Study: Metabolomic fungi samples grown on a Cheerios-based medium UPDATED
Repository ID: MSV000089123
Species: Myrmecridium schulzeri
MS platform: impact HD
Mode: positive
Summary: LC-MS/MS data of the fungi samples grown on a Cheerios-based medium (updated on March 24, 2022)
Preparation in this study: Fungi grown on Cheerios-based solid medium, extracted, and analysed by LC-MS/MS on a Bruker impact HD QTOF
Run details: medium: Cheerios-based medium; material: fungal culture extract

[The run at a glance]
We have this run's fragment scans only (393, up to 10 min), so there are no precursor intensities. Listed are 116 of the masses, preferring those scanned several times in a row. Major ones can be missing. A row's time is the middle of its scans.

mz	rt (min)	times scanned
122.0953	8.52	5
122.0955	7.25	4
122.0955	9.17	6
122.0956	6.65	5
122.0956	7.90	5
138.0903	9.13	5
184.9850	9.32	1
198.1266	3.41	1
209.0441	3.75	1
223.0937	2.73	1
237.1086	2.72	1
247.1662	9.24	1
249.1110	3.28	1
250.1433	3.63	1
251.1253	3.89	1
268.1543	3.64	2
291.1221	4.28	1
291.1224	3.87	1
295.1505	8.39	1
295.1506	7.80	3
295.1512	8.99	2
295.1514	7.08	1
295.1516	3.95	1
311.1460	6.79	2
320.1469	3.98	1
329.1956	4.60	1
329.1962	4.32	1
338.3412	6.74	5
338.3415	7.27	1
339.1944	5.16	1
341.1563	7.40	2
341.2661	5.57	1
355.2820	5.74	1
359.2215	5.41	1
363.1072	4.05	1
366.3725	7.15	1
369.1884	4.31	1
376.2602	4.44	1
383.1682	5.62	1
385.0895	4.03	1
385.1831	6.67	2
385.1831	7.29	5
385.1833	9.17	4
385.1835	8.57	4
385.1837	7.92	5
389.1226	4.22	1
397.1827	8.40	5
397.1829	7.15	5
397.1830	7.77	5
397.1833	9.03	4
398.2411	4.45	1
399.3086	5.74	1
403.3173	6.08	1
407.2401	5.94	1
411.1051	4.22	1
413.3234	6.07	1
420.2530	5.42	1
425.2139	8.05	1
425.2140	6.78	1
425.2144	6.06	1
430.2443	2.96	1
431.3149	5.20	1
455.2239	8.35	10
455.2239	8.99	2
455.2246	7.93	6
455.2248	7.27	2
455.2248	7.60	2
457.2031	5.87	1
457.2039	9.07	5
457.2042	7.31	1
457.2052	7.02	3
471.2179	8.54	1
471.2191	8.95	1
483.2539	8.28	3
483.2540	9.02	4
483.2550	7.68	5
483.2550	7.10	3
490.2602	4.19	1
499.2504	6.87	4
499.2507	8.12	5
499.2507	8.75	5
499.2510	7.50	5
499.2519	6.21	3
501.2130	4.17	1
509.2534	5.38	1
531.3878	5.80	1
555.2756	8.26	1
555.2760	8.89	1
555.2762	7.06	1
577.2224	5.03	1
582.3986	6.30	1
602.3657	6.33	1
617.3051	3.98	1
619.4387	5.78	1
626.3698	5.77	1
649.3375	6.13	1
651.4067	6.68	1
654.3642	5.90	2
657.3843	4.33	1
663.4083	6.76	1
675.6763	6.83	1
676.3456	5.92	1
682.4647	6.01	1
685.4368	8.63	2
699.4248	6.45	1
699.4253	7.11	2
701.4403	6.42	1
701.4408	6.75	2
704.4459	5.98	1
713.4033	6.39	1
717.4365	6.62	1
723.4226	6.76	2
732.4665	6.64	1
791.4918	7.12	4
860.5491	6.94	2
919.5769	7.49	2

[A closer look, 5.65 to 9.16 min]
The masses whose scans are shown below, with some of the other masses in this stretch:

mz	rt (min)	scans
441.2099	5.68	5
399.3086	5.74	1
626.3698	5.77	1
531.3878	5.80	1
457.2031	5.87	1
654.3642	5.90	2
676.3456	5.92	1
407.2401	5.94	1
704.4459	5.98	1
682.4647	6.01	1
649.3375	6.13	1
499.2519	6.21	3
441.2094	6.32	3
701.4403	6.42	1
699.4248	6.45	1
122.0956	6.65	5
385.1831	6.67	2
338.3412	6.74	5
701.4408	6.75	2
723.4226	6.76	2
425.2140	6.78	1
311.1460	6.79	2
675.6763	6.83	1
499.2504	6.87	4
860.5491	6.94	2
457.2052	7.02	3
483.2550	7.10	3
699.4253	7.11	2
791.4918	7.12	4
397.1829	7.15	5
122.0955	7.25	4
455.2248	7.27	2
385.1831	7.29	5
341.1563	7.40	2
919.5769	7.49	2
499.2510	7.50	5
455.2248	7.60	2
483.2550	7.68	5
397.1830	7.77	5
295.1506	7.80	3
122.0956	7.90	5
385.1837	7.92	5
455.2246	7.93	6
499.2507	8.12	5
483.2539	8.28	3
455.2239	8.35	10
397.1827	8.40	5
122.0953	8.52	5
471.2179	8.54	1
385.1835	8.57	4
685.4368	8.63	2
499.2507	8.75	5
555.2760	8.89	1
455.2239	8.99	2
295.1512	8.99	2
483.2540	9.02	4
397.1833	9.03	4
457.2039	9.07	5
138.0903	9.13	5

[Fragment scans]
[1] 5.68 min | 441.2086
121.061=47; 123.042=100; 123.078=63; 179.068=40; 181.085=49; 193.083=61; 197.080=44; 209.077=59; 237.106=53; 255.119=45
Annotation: Formula: undetermined. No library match.

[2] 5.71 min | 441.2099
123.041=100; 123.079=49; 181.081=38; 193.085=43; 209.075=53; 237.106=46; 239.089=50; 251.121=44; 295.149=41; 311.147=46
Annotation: Losses from the precursor: C6H10O4 to 295.149. Formula: undetermined. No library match.

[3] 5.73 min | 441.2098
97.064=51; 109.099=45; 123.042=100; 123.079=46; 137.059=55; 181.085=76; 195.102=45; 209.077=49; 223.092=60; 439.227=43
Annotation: Ion formula probably C22H33O9+. This scan alone may not settle the call. Some main peaks are unassigned, so the spectrum may be mixed.

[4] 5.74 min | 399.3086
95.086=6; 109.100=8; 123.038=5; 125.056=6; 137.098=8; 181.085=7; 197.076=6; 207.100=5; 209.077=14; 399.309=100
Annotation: Low-mass fragments fit 95.086 C7H11+. Formula: undetermined. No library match.

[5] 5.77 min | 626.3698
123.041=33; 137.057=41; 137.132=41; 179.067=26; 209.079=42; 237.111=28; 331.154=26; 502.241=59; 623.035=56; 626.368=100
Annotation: Low-mass fragments fit 137.132 C10H17+. Formula: undetermined. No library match.

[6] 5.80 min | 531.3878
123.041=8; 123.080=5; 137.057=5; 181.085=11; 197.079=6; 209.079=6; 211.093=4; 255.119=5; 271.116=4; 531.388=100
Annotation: Formula: undetermined. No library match.

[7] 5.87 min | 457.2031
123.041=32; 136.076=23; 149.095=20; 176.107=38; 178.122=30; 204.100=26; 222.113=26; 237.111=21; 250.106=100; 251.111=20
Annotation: Formula: undetermined. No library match.

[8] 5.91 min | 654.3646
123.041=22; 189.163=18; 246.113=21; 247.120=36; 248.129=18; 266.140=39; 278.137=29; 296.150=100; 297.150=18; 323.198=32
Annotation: Formula: undetermined. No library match.

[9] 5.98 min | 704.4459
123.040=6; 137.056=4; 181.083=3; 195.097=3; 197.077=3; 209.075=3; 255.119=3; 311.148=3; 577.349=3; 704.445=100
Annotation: Ion formula probably C36H63N3NaO9+. This scan alone may not settle the call. Estimated probability 0.72.
Candidates for C36H63N3O9 [M+Na]+, with the chance of each:
Enniatin A, CCC(C)C1C(=O)OC(C(C)C)C(=O)N(C)C(C(C)CC)C(=O)OC(C(C)C)C(=O)N(C)C(C(C)CC)C(=O)OC(C(C)C)C(=O)N1C: 14%
CCC(C)C1OC(=O)C(C(C)C)N(C)C(=O)C(C(C)CC)OC(=O)C(C(C)C)N(C)C(=O)C(C(C)CC)OC(=O)C(C(C)C)N(C)C1=O: 7%
Enniatin C, CC(C)CC1C(=O)OC(C(C)C)C(=O)N(C)C(CC(C)C)C(=O)OC(C(C)C)C(=O)N(C)C(CC(C)C)C(=O)OC(C(C)C)C(=O)N1C: 4%
not listed: 75%
Annotated peaks:
704.445: precursor
311.148: C16H23O6+

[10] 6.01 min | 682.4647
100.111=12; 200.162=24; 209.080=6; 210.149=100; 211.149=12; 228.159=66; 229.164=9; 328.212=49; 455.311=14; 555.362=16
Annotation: C36H63N3O9, [M+H]+: Enniatin A or an isomer (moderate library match). N1(C)C(=O)C(C(C)C)OC(=O)C(C(C)CC)N(C)C(=O)C(C(C)C)OC(=O)C(C(C)CC)N(C)C(=O)C(C(C)C)OC(=O)C1C(C)CC. Compound class: Organic acids and derivatives > Peptidomimetics.
Annotated peaks:
555.362: C29H51N2O8+ loss of C7H13NO
455.311: C24H43N2O6+
328.212: C17H30NO5+
228.159: C12H22NO3+
210.149: C12H20NO2+
100.111: C6H14N+

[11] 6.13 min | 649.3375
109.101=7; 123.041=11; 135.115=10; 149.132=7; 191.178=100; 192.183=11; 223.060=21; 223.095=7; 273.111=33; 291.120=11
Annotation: Low-mass fragments fit 149.132 C11H17+, 109.101 C8H13+. Formula: undetermined. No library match.

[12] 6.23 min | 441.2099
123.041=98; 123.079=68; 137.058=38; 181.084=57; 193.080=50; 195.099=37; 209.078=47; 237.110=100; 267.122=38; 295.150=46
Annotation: C20H34NaO9+; most likely C20H34O9 as [M+Na]+. No structure assigned. This scan alone may not settle the call. Estimated probability 0.81.
Annotated peaks:
295.150: C14H24NaO5+ loss of C6H10O4

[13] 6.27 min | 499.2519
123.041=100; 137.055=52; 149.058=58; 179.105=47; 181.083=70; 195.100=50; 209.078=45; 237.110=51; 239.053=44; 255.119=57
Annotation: Candidate ion formulas, none certain: C23H40NaO10+ 0.14. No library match.

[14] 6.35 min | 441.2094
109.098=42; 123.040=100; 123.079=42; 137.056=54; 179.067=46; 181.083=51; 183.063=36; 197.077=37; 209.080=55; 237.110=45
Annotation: C20H34NaO9+; most likely C20H34O9 as [M+Na]+. No structure assigned. This scan alone may not settle the call. Estimated probability 0.81.

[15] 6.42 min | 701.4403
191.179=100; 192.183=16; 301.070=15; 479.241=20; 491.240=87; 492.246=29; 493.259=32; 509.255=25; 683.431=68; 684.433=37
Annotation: Losses from the precursor: H2O to 683.431. Formula: undetermined. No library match.

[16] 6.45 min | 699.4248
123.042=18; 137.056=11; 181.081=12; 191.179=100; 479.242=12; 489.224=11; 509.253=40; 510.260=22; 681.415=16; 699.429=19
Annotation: Losses from the precursor: H2O to 681.415. Formula: undetermined. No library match.

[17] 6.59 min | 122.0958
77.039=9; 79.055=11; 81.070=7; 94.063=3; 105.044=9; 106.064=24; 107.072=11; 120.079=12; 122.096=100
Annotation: Ion formula C8H12N+; adduct and structure open. Estimated probability 0.92.
Annotated peaks:
122.096: precursor
107.072: C7H9N+•
106.064: C7H8N+ loss of CH4
81.070: C6H9+ loss of C2H3N
79.055: C6H7+ loss of C2H5N
77.039: C6H5+ loss of C2H7N

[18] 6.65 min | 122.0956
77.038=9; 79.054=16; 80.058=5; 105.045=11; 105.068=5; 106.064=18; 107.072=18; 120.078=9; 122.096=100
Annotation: C8H12N+; most likely C8H11N as [M+H]+. No structure assigned. Estimated probability 0.88.
Candidates for C8H11N [M+H]+, with the chance of each:
2,4,6-Trimethylpyridine, Cc1cc(C)nc(C)c1: 21%
3,5-Xylidine, Cc1cc(C)cc(N)c1: 4%
2,3-Xylidine, Cc1cccc(N)c1C: 3%
2,4-Dimethylaniline, Cc1ccc(N)c(C)c1: 3%
not listed: 69%
Annotated peaks:
122.096: precursor
107.072: C7H9N+•
106.064: C7H8N+ loss of CH4
79.054: C6H7+ loss of C2H5N
77.038: C6H5+ loss of C2H7N

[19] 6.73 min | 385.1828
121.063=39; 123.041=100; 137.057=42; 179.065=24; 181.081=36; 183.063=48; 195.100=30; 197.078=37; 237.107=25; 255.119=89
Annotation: Ion formula probably C17H30NaO8+. Estimated probability 0.60.
Annotated peaks:
121.063: C6H10NaO+

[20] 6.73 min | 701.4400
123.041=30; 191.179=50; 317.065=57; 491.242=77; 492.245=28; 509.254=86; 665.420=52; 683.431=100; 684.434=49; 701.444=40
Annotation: Losses from the precursor: H2O to 683.431, 2 H2O to 665.420. Formula: undetermined. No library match.

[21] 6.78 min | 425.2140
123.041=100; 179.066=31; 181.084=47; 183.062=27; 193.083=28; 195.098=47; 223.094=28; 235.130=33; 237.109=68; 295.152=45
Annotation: C20H34NaO8+; most likely C20H34O8 as [M+Na]+. No structure assigned. Estimated probability 0.88.
Annotated peaks:
235.130: C12H20NaO3+ loss of C8H14O5

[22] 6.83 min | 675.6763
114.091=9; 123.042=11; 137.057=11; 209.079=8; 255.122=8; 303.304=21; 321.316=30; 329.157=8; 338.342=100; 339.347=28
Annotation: Ion formula C44H87N2O2+; adduct and structure open. Estimated probability 0.99. Likely class: Fatty Acyls.
Annotated peaks:
338.342: C22H44NO+
321.316: C22H41O+
303.304: C22H39+
114.091: C6H12NO+

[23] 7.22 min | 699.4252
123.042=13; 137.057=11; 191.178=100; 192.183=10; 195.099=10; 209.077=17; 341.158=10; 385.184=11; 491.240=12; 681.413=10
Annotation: Ion C38H52FN10O2+; neutral C38H51FN10O2, RDBE 18; structure open.
Annotated peaks:
681.413: C38H50FN10O+ loss of H2O
191.178: C14H23+

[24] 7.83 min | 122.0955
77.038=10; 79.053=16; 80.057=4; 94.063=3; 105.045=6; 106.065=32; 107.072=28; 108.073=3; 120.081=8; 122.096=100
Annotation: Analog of 3,5-Dimethylpyridine (Cc1cncc(C)c1); mass difference +14.0157, +CH2. 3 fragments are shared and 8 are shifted. Likely C8H11N, observed as [M+H]+. Suggests one more CH2 (methylated form or homolog). The scaffold is a hypothesis.
Annotated peaks:
122.096: precursor
107.072: C7H9N+•
106.065: C7H8N+ loss of CH4
79.053: C6H7+ loss of C2H5N
77.038: C6H5+ loss of C2H7N

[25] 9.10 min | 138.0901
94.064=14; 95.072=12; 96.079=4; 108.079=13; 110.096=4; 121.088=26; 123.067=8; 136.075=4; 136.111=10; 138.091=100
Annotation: C8H12NO+; most likely C8H11NO as [M+H]+. No structure assigned. Estimated probability 0.91.
Annotated peaks:
138.091: precursor
121.088: C8H11N+•
110.096: C7H12N+ loss of CO
94.064: C6H8N+ loss of C2H4O

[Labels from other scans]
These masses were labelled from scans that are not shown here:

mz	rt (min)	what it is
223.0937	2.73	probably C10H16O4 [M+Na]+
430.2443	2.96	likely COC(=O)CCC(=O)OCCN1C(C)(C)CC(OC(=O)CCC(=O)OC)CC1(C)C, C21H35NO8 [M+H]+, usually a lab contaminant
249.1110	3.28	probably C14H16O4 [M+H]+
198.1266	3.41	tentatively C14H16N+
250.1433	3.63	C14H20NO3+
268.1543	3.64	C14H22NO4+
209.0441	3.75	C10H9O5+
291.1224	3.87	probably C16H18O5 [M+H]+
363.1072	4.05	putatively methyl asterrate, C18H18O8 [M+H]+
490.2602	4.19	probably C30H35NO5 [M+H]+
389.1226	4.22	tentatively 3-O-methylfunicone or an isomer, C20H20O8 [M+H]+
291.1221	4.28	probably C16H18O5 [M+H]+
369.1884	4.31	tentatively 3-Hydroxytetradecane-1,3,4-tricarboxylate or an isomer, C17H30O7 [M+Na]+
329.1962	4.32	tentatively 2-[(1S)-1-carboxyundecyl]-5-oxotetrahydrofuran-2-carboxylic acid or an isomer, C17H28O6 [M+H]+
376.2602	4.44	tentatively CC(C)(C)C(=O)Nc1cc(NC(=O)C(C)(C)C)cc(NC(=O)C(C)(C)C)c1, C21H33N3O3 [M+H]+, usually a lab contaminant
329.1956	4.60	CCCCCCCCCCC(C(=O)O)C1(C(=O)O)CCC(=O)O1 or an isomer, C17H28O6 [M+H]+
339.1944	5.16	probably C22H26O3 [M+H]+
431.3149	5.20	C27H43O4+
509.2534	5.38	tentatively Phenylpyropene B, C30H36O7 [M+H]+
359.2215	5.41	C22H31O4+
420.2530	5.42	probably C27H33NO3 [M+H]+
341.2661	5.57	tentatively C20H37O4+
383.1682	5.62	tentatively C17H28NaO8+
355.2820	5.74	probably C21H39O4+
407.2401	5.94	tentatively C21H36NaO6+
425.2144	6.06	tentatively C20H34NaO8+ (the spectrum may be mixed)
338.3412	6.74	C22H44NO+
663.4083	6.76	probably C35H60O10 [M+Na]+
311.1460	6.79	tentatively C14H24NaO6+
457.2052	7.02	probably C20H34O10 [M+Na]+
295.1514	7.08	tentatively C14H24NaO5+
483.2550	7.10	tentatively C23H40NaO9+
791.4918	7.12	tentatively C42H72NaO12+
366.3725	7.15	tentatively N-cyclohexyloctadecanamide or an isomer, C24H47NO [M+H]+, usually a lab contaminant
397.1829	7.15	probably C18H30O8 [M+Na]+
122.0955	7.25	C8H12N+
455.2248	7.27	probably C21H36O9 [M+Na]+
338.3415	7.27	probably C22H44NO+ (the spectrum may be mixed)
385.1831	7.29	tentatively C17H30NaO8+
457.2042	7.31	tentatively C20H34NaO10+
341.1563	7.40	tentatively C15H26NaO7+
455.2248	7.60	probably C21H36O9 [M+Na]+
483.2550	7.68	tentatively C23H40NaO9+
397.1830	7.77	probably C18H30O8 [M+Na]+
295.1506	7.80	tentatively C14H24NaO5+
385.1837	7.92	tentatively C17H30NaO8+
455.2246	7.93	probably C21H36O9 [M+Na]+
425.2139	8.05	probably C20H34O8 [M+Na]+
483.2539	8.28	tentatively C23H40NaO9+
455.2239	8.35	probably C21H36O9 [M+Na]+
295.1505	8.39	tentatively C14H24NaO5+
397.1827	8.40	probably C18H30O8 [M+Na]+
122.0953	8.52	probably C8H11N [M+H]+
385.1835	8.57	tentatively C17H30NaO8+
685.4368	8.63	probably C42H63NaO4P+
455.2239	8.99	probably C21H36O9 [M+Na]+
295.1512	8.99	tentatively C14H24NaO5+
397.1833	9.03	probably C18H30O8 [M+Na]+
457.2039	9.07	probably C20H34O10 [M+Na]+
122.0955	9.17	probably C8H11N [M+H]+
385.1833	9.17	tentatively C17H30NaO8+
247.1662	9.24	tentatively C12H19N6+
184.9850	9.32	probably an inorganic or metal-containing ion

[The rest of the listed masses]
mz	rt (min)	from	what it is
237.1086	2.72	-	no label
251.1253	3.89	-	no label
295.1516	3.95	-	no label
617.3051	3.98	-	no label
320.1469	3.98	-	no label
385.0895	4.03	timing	probably [M+Na]+ of the molecule that gives 363.1072 (putatively methyl asterrate)
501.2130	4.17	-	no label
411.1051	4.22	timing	probably [M+Na]+ of the molecule that gives 389.1226 (tentatively 3-O-methylfunicone or an isomer)
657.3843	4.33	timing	probably [2M+H]+ of the molecule that gives 329.1962 (C17H28O6)
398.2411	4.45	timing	probably [M+Na]+ of the molecule that gives 376.2602 (C21H33N3O3), usually a lab contaminant
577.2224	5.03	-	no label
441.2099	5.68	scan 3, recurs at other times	tentatively C22H33O9+ (the spectrum may be mixed) (perhaps background, or a peak's tail)
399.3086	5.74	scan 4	no label
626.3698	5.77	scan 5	no label
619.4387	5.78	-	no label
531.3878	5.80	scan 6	no label
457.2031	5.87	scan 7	no label
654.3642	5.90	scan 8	no label
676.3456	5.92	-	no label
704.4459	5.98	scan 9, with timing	probably [M+Na]+ of the molecule that gives 682.4647 (tentatively Enniatin A or an isomer)
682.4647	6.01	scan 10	tentatively Enniatin A or an isomer, C36H63N3O9 [M+H]+
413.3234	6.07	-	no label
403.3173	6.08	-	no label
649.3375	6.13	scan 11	no label
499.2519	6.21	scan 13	no label
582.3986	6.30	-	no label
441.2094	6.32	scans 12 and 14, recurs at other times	probably C20H34O9 [M+Na]+ (perhaps background, or a peak's tail)
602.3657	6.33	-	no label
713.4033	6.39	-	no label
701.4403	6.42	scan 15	no label
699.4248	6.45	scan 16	no label
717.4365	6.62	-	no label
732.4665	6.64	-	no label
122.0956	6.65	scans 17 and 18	probably C8H11N [M+H]+
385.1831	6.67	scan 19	tentatively C17H30NaO8+
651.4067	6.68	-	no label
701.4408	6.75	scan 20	no label
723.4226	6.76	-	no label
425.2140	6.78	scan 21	probably C20H34O8 [M+Na]+
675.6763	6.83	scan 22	C44H87N2O2+
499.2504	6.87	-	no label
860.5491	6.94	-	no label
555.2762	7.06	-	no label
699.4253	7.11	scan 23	C38H52FN10O2+
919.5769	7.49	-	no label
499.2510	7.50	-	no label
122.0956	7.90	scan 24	probably C8H11N [M+H]+
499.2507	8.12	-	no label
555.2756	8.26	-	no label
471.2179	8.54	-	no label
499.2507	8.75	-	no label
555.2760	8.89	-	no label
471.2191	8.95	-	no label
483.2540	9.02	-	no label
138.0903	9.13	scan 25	probably C8H11NO [M+H]+

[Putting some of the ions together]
- At 4.05 min, 2 masses probably come from one molecule, putatively methyl asterrate (C18H18O8): 363.1072 [M+H]+ and 385.0895 [M+Na]+.
- At 4.22 min, 2 masses probably come from one molecule, tentatively 3-O-methylfunicone or an isomer (C20H20O8): 389.1226 [M+H]+ and 411.1051 [M+Na]+.
- At 4.32 min, 2 masses probably come from one molecule, tentatively 2-[(1S)-1-carboxyundecyl]-5-oxotetrahydrofuran-2-carboxylic acid or an isomer (C17H28O6): 329.1962 [M+H]+ and 657.3843 [2M+H]+.
- At 4.44 min, 2 masses probably come from one molecule, tentatively CC(C)(C)C(=O)Nc1cc(NC(=O)C(C)(C)C)cc(NC(=O)C(C)(C)C)c1 (C21H33N3O3), usually a lab contaminant: 376.2602 [M+H]+ and 398.2411 [M+Na]+.
- At 6.01 min, 2 masses probably come from one molecule, tentatively Enniatin A or an isomer (C36H63N3O9): 682.4647 [M+H]+ and 704.4459 [M+Na]+.